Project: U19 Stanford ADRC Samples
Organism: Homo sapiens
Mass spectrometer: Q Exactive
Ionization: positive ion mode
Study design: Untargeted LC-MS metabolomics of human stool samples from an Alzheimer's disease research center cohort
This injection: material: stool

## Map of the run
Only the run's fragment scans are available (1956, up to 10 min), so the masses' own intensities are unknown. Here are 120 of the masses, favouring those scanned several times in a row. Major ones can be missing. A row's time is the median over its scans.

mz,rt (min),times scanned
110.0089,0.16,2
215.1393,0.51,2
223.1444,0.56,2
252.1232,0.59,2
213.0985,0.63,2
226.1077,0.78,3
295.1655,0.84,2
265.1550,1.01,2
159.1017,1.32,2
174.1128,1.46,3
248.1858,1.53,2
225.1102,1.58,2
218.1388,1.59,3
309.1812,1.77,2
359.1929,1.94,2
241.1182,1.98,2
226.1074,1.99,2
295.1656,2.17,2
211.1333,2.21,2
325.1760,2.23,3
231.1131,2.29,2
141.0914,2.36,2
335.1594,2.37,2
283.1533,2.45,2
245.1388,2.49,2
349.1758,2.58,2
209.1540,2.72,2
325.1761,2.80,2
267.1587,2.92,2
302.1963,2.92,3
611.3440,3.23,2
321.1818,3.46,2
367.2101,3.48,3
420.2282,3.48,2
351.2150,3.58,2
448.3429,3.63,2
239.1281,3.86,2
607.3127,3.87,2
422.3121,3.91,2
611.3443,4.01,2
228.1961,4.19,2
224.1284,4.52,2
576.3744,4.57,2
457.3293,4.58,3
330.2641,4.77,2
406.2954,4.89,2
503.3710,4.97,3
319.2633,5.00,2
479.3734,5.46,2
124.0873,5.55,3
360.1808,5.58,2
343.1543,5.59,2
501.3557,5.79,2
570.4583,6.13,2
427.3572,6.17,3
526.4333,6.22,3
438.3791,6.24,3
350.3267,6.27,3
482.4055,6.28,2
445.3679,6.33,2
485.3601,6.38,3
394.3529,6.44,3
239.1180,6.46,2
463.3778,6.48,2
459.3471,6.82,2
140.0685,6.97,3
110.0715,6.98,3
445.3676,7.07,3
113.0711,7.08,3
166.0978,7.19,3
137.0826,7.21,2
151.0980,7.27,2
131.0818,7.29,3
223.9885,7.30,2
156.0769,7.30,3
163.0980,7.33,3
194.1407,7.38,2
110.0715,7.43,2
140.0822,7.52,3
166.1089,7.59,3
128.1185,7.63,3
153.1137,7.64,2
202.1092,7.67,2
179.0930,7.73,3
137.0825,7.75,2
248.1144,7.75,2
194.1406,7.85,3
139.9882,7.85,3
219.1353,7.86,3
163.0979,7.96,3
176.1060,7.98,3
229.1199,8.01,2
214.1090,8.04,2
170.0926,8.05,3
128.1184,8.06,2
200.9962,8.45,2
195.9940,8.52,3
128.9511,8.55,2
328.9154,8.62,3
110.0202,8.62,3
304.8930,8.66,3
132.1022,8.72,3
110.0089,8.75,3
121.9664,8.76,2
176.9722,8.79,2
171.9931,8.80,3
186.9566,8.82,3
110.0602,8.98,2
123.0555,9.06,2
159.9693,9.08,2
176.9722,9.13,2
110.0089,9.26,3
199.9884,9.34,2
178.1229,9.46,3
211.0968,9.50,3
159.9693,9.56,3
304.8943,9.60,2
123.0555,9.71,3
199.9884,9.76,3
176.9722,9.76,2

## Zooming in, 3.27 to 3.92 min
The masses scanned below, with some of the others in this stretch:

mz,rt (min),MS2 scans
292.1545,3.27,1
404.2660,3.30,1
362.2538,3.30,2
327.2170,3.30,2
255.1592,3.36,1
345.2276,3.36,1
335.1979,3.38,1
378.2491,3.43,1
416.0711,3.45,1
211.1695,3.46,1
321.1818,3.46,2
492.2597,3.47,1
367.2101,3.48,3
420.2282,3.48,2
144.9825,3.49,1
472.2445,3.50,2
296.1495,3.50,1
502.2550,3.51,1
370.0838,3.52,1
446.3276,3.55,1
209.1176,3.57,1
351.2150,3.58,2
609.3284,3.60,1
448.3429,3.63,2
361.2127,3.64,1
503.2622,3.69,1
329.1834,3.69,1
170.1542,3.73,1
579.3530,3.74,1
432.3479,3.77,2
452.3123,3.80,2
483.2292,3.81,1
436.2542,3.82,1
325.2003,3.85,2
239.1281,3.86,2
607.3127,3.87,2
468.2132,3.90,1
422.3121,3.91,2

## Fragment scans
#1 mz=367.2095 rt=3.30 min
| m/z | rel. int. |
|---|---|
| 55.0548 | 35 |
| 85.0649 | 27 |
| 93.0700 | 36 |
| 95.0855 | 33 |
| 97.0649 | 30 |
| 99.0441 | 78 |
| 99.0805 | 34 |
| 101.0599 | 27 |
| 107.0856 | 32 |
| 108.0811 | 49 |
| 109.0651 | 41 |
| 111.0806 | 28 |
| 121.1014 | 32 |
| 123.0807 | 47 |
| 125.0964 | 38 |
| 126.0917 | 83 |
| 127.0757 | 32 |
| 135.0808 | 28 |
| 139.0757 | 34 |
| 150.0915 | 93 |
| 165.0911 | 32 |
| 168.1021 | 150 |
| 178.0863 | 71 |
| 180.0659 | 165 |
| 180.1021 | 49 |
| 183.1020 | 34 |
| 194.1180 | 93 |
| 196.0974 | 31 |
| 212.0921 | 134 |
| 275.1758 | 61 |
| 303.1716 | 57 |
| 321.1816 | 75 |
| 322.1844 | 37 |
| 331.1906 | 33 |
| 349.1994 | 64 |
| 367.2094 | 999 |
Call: Tentative composition C18H32NaO6+. This scan alone may not settle the call.

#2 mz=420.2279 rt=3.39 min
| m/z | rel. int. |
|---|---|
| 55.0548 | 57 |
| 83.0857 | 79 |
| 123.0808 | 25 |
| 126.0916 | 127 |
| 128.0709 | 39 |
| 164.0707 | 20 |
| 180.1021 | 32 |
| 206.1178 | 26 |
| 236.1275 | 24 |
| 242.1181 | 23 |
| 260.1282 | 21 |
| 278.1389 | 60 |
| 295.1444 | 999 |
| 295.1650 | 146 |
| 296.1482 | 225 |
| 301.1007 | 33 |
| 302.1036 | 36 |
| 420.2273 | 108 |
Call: Tentative composition C25H30N3O3+. This scan alone may not settle the call. Confidence 0.69.
Peaks:
  55.0548 = C4H7+
  83.0857 = C6H11+
  126.0916 = C7H12NO+
  295.1444 = C18H19N2O2+
  420.2273 = precursor

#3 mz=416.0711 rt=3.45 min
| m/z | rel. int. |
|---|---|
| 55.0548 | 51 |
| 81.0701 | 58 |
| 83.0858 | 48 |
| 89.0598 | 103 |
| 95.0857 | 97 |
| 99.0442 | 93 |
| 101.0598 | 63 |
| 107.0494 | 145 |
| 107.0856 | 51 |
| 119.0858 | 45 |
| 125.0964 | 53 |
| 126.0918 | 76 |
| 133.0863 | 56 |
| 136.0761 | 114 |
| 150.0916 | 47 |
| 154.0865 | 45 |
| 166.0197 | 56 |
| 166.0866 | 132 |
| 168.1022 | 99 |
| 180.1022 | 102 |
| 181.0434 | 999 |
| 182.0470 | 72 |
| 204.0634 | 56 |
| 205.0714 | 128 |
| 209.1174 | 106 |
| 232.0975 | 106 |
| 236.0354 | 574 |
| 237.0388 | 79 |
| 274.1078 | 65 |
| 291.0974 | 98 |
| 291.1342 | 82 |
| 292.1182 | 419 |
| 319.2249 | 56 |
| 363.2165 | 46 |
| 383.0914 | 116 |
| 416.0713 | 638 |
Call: Fragments with one fitting formula: 136.0761 C8H10NO+, 133.0863 C6H13O3+, 126.0918 C7H12NO+, 125.0964 C8H13O+, 107.0856 C8H11+, 107.0494 C7H7O+, 101.0598 C5H9O2+, 99.0442 C5H7O2+, 95.0857 C7H11+, 89.0598 C4H9O2+, 81.0701 C6H9+, 55.0548 C4H7+. Formula: undetermined. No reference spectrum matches.

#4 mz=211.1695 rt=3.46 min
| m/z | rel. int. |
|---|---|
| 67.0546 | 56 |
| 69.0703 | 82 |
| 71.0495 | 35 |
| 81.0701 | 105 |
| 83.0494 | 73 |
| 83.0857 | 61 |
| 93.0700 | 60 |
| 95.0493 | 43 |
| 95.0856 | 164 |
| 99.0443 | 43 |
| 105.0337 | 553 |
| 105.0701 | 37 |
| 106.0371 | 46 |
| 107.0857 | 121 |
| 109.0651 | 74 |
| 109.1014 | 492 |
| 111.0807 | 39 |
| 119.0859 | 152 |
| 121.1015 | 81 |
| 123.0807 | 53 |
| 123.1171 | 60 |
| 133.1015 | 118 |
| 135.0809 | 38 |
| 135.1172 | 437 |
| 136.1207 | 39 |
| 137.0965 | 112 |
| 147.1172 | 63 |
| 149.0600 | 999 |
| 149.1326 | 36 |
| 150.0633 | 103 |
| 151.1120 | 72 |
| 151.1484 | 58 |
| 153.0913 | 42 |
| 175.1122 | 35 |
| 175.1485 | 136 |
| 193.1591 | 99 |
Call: C13H23O2+; most likely C13H22O2 as [M+H]+. No structure assigned.

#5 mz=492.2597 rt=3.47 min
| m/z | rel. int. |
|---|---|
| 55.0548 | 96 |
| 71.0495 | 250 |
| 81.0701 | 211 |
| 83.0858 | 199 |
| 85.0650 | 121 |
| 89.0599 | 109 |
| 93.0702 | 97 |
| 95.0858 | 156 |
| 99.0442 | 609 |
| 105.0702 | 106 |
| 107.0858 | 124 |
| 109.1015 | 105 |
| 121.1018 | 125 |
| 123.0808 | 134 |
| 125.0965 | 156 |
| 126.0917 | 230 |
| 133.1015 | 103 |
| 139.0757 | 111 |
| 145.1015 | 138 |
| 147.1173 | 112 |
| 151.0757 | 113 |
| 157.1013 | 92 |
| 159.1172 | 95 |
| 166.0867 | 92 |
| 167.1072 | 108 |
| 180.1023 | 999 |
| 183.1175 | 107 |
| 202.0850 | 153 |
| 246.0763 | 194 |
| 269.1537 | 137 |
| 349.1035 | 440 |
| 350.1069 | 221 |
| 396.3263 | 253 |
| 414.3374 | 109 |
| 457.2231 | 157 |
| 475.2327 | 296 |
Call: Tentative composition C26H38NO8+. Confidence 0.84.
Peaks:
  55.0548 = C4H7+
  71.0495 = C4H7O+
  81.0701 = C6H9+
  83.0858 = C6H11+
  85.0650 = C5H9O+
  89.0599 = C4H9O2+
  93.0702 = C7H9+
  95.0858 = C7H11+
  99.0442 = C5H7O2+
  105.0702 = C8H9+
  107.0858 = C8H11+
  109.1015 = C8H13+
  121.1018 = C9H13+
  123.0808 = C8H11O+
  125.0965 = C8H13O+
  133.1015 = C10H13+
  139.0757 = C8H11O2+
  145.1015 = C11H13+
  147.1173 = C11H15+
  151.0757 = C9H11O2+
  157.1013 = C12H13+
  159.1172 = C12H15+
  166.0867 = C9H12NO2+
  167.1072 = C10H15O2+
  180.1023 = C10H14NO2+
  183.1175 = C14H15+
  246.0763 = C13H12NO4+
  269.1537 = C18H21O2+
  457.2231 = C26H33O7+ loss of H2O + NH3
  475.2327 = C26H35O8+ loss of NH3

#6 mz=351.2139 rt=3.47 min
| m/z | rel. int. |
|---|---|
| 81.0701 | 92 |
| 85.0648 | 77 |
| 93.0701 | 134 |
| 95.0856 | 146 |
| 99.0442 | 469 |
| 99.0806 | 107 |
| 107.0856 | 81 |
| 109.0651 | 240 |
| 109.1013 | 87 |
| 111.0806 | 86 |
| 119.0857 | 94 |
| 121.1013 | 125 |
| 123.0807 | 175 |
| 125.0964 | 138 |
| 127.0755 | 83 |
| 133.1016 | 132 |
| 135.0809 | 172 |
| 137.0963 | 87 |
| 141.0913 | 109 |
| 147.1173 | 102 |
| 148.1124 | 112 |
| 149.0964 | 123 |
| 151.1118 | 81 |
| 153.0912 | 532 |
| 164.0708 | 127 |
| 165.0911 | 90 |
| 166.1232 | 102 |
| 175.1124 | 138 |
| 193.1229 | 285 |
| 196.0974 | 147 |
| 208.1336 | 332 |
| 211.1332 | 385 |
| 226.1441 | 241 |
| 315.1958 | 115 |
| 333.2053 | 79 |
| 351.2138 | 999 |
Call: C18H32NaO5+; most likely C18H32O5 as [M+Na]+. No structure assigned. Confidence 0.87.
Peaks:
  81.0701 = C6H9+
  85.0648 = C5H9O+
  93.0701 = C7H9+
  95.0856 = C7H11+
  99.0442 = C5H7O2+
  99.0806 = C6H11O+
  107.0856 = C8H11+
  109.0651 = C7H9O+
  109.1013 = C8H13+
  111.0806 = C7H11O+
  119.0857 = C9H11+
  121.1013 = C9H13+
  123.0807 = C8H11O+
  125.0964 = C8H13O+
  127.0755 = C7H11O2+
  133.1016 = C10H13+
  135.0809 = C9H11O+
  137.0963 = C9H13O+
  141.0913 = C8H13O2+
  147.1173 = C11H15+
  149.0964 = C10H13O+
  151.1118 = C10H15O+
  153.0912 = C9H13O2+
  165.0911 = C10H13O2+
  175.1124 = C12H15O+
  193.1229 = C12H17O2+
  211.1332 = C12H19O3+
  333.2053 = C18H30NaO4+ loss of H2O
  351.2138 = precursor

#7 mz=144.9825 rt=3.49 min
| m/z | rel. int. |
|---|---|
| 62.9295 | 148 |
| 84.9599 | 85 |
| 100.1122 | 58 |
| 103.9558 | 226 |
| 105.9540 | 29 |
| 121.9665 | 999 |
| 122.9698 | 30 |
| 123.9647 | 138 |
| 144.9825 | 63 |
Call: Likely inorganic or metal-containing ion. Confidence 0.80.

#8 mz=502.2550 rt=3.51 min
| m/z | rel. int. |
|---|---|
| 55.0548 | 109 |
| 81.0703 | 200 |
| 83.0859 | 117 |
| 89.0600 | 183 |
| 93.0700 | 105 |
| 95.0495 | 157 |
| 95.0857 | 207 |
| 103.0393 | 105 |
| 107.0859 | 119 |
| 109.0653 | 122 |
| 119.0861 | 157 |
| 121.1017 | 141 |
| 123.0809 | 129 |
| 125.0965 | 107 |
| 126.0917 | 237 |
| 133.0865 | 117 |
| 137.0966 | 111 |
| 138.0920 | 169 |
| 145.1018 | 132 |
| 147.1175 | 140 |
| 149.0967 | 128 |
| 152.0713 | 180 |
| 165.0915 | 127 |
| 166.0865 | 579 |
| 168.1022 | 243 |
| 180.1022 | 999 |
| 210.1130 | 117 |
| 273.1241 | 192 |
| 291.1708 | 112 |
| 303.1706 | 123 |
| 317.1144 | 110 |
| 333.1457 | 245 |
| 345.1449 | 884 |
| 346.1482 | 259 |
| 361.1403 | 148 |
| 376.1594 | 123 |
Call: C26H36N3O7+; most likely C26H35N3O7 as [M+H]+. No structure assigned. This scan alone may not settle the call. Confidence 0.75.
Peaks:
  55.0548 = C4H7+
  81.0703 = C6H9+
  83.0859 = C6H11+
  93.0700 = C7H9+
  95.0495 = C6H7O+
  95.0857 = C7H11+
  103.0393 = C4H7O3+
  107.0859 = C8H11+
  109.0653 = C7H9O+
  119.0861 = C9H11+
  121.1017 = C9H13+
  123.0809 = C8H11O+
  125.0965 = C8H13O+
  126.0917 = C7H12NO+
  137.0966 = C9H13O+
  138.0920 = C8H12NO+
  145.1018 = C11H13+
  147.1175 = C11H15+
  149.0967 = C10H13O+
  152.0713 = C8H10NO2+
  165.0915 = C10H13O2+
  166.0865 = C9H12NO2+
  168.1022 = C9H14NO2+
  180.1022 = C10H14NO2+
  210.1130 = C11H16NO3+
  273.1241 = C15H17N2O3+
  291.1708 = C16H23N2O3+
  303.1706 = C17H23N2O3+
  317.1144 = C16H17N2O5+
  333.1457 = C17H21N2O5+
  345.1449 = C18H21N2O5+
  361.1403 = C18H21N2O6+

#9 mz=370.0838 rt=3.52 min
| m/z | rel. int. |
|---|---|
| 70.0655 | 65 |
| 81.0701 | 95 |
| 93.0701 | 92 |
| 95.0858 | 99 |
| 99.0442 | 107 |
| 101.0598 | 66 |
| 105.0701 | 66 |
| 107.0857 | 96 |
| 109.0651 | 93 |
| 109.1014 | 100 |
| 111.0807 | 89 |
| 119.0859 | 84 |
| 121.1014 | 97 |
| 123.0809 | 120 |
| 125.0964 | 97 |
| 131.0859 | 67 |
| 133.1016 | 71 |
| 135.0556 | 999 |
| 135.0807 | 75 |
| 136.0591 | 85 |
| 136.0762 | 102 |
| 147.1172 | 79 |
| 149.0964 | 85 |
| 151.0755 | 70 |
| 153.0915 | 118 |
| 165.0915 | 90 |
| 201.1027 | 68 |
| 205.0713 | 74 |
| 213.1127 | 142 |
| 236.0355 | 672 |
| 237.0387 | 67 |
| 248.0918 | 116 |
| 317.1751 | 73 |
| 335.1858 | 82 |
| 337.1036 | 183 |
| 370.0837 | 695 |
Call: Tentative composition C16H15F3N3O2S+. Confidence 0.84.
Peaks:
  70.0655 = C4H8N+
  81.0701 = C6H9+
  93.0701 = C7H9+
  95.0858 = C7H11+
  99.0442 = C5H7O2+
  101.0598 = C5H9O2+
  105.0701 = C8H9+
  107.0857 = C8H11+
  109.0651 = C7H9O+
  109.1014 = C8H13+
  111.0807 = C7H11O+
  121.1014 = C9H13+
  125.0964 = C8H13O+
  131.0859 = C10H11+
  135.0556 = C7H7N2O+
  135.0807 = C9H11O+
  147.1172 = C11H15+
  149.0964 = C10H13O+
  151.0755 = C9H11O2+
  153.0915 = C9H13O2+
  165.0915 = C10H13O2+
  236.0355 = C9H9F3NOS+
  248.0918 = C14H15FNS+
  337.1036 = C16H14F3N3O2+•
  370.0837 = precursor

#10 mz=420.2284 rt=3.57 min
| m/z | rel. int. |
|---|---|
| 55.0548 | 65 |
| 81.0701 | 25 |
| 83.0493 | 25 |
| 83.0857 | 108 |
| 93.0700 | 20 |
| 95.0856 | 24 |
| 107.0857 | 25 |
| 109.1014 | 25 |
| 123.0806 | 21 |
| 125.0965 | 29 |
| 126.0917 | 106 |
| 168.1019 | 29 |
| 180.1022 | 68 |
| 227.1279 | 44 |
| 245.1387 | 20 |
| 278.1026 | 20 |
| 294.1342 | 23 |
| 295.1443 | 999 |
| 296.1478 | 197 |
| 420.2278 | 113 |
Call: Tentative composition C25H30N3O3+. Confidence 0.71.
Peaks:
  55.0548 = C4H7+
  83.0857 = C6H11+
  126.0917 = C7H12NO+
  180.1022 = C10H14NO2+
  295.1443 = C18H19N2O2+
  420.2278 = precursor

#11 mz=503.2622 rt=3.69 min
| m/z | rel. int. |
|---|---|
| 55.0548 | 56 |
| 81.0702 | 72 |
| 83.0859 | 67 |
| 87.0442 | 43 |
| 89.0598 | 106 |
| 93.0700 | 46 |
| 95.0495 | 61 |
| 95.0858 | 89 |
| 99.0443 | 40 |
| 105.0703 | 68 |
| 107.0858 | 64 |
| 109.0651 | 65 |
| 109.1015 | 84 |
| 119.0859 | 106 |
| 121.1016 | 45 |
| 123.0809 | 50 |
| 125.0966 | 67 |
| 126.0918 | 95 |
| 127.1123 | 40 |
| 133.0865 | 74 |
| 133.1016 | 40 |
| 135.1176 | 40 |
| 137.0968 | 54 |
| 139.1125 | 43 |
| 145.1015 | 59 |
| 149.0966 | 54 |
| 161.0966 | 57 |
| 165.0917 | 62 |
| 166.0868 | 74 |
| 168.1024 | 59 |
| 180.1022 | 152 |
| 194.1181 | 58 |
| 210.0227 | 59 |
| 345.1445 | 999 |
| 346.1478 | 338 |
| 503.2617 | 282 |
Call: Fragments with one fitting formula: 168.1024 C9H14NO2+, 166.0868 C9H12NO2+, 165.0917 C10H13O2+, 149.0966 C10H13O+, 145.1015 C11H13+, 137.0968 C9H13O+, 133.0865 C6H13O3+, 126.0918 C7H12NO+, 125.0966 C8H13O+, 123.0809 C8H11O+, 119.0859 C9H11+, 109.1015 C8H13+, 109.0651 C7H9O+, 107.0858 C8H11+, 105.0703 C8H9+, 95.0858 C7H11+, 95.0495 C6H7O+, 89.0598 C4H9O2+, 83.0859 C6H11+, 81.0702 C6H9+, 55.0548 C4H7+. Formula: undetermined. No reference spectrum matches.

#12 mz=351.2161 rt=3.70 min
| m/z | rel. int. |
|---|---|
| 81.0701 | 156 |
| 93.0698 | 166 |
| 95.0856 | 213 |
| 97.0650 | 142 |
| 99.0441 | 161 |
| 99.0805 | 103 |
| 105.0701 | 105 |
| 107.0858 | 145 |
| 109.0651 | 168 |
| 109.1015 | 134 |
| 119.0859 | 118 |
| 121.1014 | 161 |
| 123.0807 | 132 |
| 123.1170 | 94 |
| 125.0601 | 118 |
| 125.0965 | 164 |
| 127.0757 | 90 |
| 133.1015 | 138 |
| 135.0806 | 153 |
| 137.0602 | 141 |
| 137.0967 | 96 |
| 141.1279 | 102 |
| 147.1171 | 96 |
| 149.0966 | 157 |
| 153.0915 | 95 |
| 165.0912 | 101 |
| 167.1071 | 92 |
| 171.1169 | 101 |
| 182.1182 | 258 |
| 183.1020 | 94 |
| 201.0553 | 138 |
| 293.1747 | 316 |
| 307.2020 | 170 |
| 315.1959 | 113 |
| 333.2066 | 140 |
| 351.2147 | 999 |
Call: Mass differences fit H2O to 333.2066, 2 H2O to 315.1959. Fragments with one fitting formula: 171.1169 C13H15+, 167.1071 C10H15O2+, 153.0915 C9H13O2+, 149.0966 C10H13O+, 147.1171 C11H15+, 141.1279 C9H17O+, 137.0967 C9H13O+, 137.0602 C8H9O2+, 135.0806 C9H11O+, 133.1015 C10H13+, 127.0757 C7H11O2+, 125.0965 C8H13O+, 125.0601 C7H9O2+, 123.1170 C9H15+, 123.0807 C8H11O+, 121.1014 C9H13+, 119.0859 C9H11+, 109.1015 C8H13+, 109.0651 C7H9O+, 107.0858 C8H11+, 105.0701 C8H9+, 99.0805 C6H11O+, 99.0441 C5H7O2+, 97.0650 C6H9O+, 95.0856 C7H11+, 93.0698 C7H9+, 81.0701 C6H9+. Formula: undetermined. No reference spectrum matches.

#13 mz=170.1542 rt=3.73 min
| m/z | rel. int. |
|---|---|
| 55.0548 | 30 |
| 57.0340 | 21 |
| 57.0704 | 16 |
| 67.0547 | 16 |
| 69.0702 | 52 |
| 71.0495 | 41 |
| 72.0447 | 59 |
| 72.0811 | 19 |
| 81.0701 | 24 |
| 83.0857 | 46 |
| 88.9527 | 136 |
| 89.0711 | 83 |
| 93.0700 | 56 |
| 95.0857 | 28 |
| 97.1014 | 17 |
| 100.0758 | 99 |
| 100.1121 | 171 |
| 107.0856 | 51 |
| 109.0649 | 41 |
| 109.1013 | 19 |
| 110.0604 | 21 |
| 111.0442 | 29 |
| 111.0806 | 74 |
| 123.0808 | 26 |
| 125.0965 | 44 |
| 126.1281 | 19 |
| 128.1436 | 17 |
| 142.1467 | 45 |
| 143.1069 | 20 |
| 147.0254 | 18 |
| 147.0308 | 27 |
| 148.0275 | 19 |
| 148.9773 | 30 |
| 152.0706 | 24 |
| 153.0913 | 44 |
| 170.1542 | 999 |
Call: C10H20NO+; most likely C10H19NO as [M+H]+. No structure assigned. Confidence 0.74.
Peaks:
  55.0548 = C4H7+
  57.0340 = C3H5O+
  57.0704 = C4H9+
  67.0547 = C5H7+
  69.0702 = C5H9+
  71.0495 = C4H7O+ loss of C6H13N
  72.0447 = C3H6NO+ loss of C7H14
  72.0811 = C4H10N+ loss of C6H10O
  81.0701 = C6H9+ loss of C4H11NO
  83.0857 = C6H11+ loss of C4H9NO
  93.0700 = C7H9+
  95.0857 = C7H11+ loss of C3H9NO
  97.1014 = C7H13+ loss of C3H7NO
  100.0758 = C5H10NO+ loss of C5H10
  100.1121 = C6H14N+ loss of C4H6O
  107.0856 = C8H11+
  109.1013 = C8H13+ loss of C2H7NO
  111.0806 = C7H11O+ loss of C3H9N
  125.0965 = C8H13O+ loss of C2H7N
  126.1281 = C8H16N+ loss of C2H4O
  128.1436 = C8H18N+ loss of C2H2O
  170.1542 = precursor

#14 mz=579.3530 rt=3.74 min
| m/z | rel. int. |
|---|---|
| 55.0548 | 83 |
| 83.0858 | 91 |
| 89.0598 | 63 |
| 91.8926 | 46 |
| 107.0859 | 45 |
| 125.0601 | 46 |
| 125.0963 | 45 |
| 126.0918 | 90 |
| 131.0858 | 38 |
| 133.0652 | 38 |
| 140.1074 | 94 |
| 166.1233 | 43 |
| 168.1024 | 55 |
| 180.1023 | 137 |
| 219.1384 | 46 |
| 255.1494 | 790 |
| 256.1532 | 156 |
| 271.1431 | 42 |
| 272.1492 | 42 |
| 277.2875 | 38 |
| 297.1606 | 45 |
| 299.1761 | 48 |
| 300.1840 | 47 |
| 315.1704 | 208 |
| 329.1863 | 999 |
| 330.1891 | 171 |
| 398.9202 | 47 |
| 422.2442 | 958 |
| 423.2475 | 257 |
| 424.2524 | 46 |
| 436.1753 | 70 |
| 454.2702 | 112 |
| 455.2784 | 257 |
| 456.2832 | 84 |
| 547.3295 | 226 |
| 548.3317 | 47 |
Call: C33H47N4O5+; most likely C33H46N4O5 as [M+H]+. No structure assigned. Confidence 0.72.
Peaks:
  55.0548 = C4H7+
  83.0858 = C6H11+
  107.0859 = C8H11+
  125.0601 = C7H9O2+
  125.0963 = C8H13O+
  126.0918 = C7H12NO+
  140.1074 = C8H14NO+
  166.1233 = C10H16NO+
  168.1024 = C9H14NO2+
  180.1023 = C10H14NO2+
  219.1384 = C14H19O2+
  255.1494 = C16H19N2O+
  272.1492 = C13H22NO5+
  297.1606 = C18H21N2O2+
  299.1761 = C18H23N2O2+
  315.1704 = C18H23N2O3+
  329.1863 = C19H25N2O3+
  422.2442 = C25H32N3O3+
  454.2702 = C26H36N3O4+
  547.3295 = C32H43N4O4+ loss of CH4O

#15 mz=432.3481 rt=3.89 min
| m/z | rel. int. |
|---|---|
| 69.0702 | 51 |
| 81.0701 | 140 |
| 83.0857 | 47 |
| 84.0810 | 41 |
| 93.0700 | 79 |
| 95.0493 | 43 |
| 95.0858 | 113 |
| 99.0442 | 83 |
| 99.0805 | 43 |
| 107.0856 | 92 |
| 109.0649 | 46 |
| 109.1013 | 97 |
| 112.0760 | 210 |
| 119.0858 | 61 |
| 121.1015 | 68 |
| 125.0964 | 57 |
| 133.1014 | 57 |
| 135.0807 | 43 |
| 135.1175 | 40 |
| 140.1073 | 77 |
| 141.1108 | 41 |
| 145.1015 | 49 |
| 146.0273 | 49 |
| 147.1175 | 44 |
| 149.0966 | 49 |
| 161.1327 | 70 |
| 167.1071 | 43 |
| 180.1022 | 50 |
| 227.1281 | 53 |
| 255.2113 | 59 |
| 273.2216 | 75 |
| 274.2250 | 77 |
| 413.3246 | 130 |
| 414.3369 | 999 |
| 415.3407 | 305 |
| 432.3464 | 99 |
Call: C27H46NO3+; most likely C27H45NO3 as [M+H]+. No structure assigned. Confidence 0.84.
Peaks:
  69.0702 = C5H9+
  81.0701 = C6H9+
  83.0857 = C6H11+
  84.0810 = C5H10N+
  93.0700 = C7H9+
  95.0493 = C6H7O+
  95.0858 = C7H11+
  99.0442 = C5H7O2+
  99.0805 = C6H11O+
  107.0856 = C8H11+
  109.0649 = C7H9O+
  109.1013 = C8H13+
  112.0760 = C6H10NO+
  119.0858 = C9H11+
  121.1015 = C9H13+
  125.0964 = C8H13O+
  133.1014 = C10H13+
  135.0807 = C9H11O+
  135.1175 = C10H15+
  140.1073 = C8H14NO+
  145.1015 = C11H13+
  147.1175 = C11H15+
  149.0966 = C10H13O+
  161.1327 = C12H17+
  167.1071 = C10H15O2+
  180.1022 = C10H14NO2+
  255.2113 = C19H27+
  273.2216 = C19H29O+
  414.3369 = C27H44NO2+ loss of H2O
  432.3464 = precursor

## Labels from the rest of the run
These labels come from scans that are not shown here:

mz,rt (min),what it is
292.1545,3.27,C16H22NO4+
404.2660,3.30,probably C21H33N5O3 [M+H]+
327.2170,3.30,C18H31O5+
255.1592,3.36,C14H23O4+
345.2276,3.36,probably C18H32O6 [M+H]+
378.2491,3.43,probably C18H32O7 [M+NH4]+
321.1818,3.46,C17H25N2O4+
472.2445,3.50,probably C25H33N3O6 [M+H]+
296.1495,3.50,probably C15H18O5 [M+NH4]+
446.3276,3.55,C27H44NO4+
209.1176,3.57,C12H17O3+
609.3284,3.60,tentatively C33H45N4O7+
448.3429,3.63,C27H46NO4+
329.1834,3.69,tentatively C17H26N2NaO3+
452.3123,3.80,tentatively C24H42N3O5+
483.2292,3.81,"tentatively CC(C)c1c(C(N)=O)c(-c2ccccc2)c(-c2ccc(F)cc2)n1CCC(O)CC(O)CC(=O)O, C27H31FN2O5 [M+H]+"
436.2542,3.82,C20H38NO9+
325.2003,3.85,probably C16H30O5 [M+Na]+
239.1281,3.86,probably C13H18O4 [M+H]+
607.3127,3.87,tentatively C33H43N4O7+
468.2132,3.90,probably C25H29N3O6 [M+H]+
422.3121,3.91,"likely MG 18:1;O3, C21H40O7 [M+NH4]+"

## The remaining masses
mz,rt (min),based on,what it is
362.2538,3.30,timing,probably [M+NH4]+ of the molecule that gives 345.2276 (C18H32O6)
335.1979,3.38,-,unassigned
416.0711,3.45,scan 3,unassigned
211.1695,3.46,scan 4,probably C13H22O2 [M+H]+
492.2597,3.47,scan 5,tentatively C26H38NO8+
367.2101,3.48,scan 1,tentatively C18H32NaO6+
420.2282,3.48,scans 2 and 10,tentatively C25H30N3O3+
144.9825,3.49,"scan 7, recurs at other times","probably an inorganic or metal-containing ion (perhaps background, or a peak's tail)"
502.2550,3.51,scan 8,probably C26H35N3O7 [M+H]+
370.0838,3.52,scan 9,tentatively C16H15F3N3O2S+
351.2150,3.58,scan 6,probably C18H32O5 [M+Na]+
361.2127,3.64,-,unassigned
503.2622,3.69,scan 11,unassigned
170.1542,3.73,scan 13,probably C10H19NO [M+H]+
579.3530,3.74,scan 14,probably C33H46N4O5 [M+H]+
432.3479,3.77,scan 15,probably C27H45NO3 [M+H]+

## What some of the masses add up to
- At 3.36 min, 2 masses probably come from one molecule, C18H32O6: 345.2276 [M+H]+ and 362.2538 [M+NH4]+.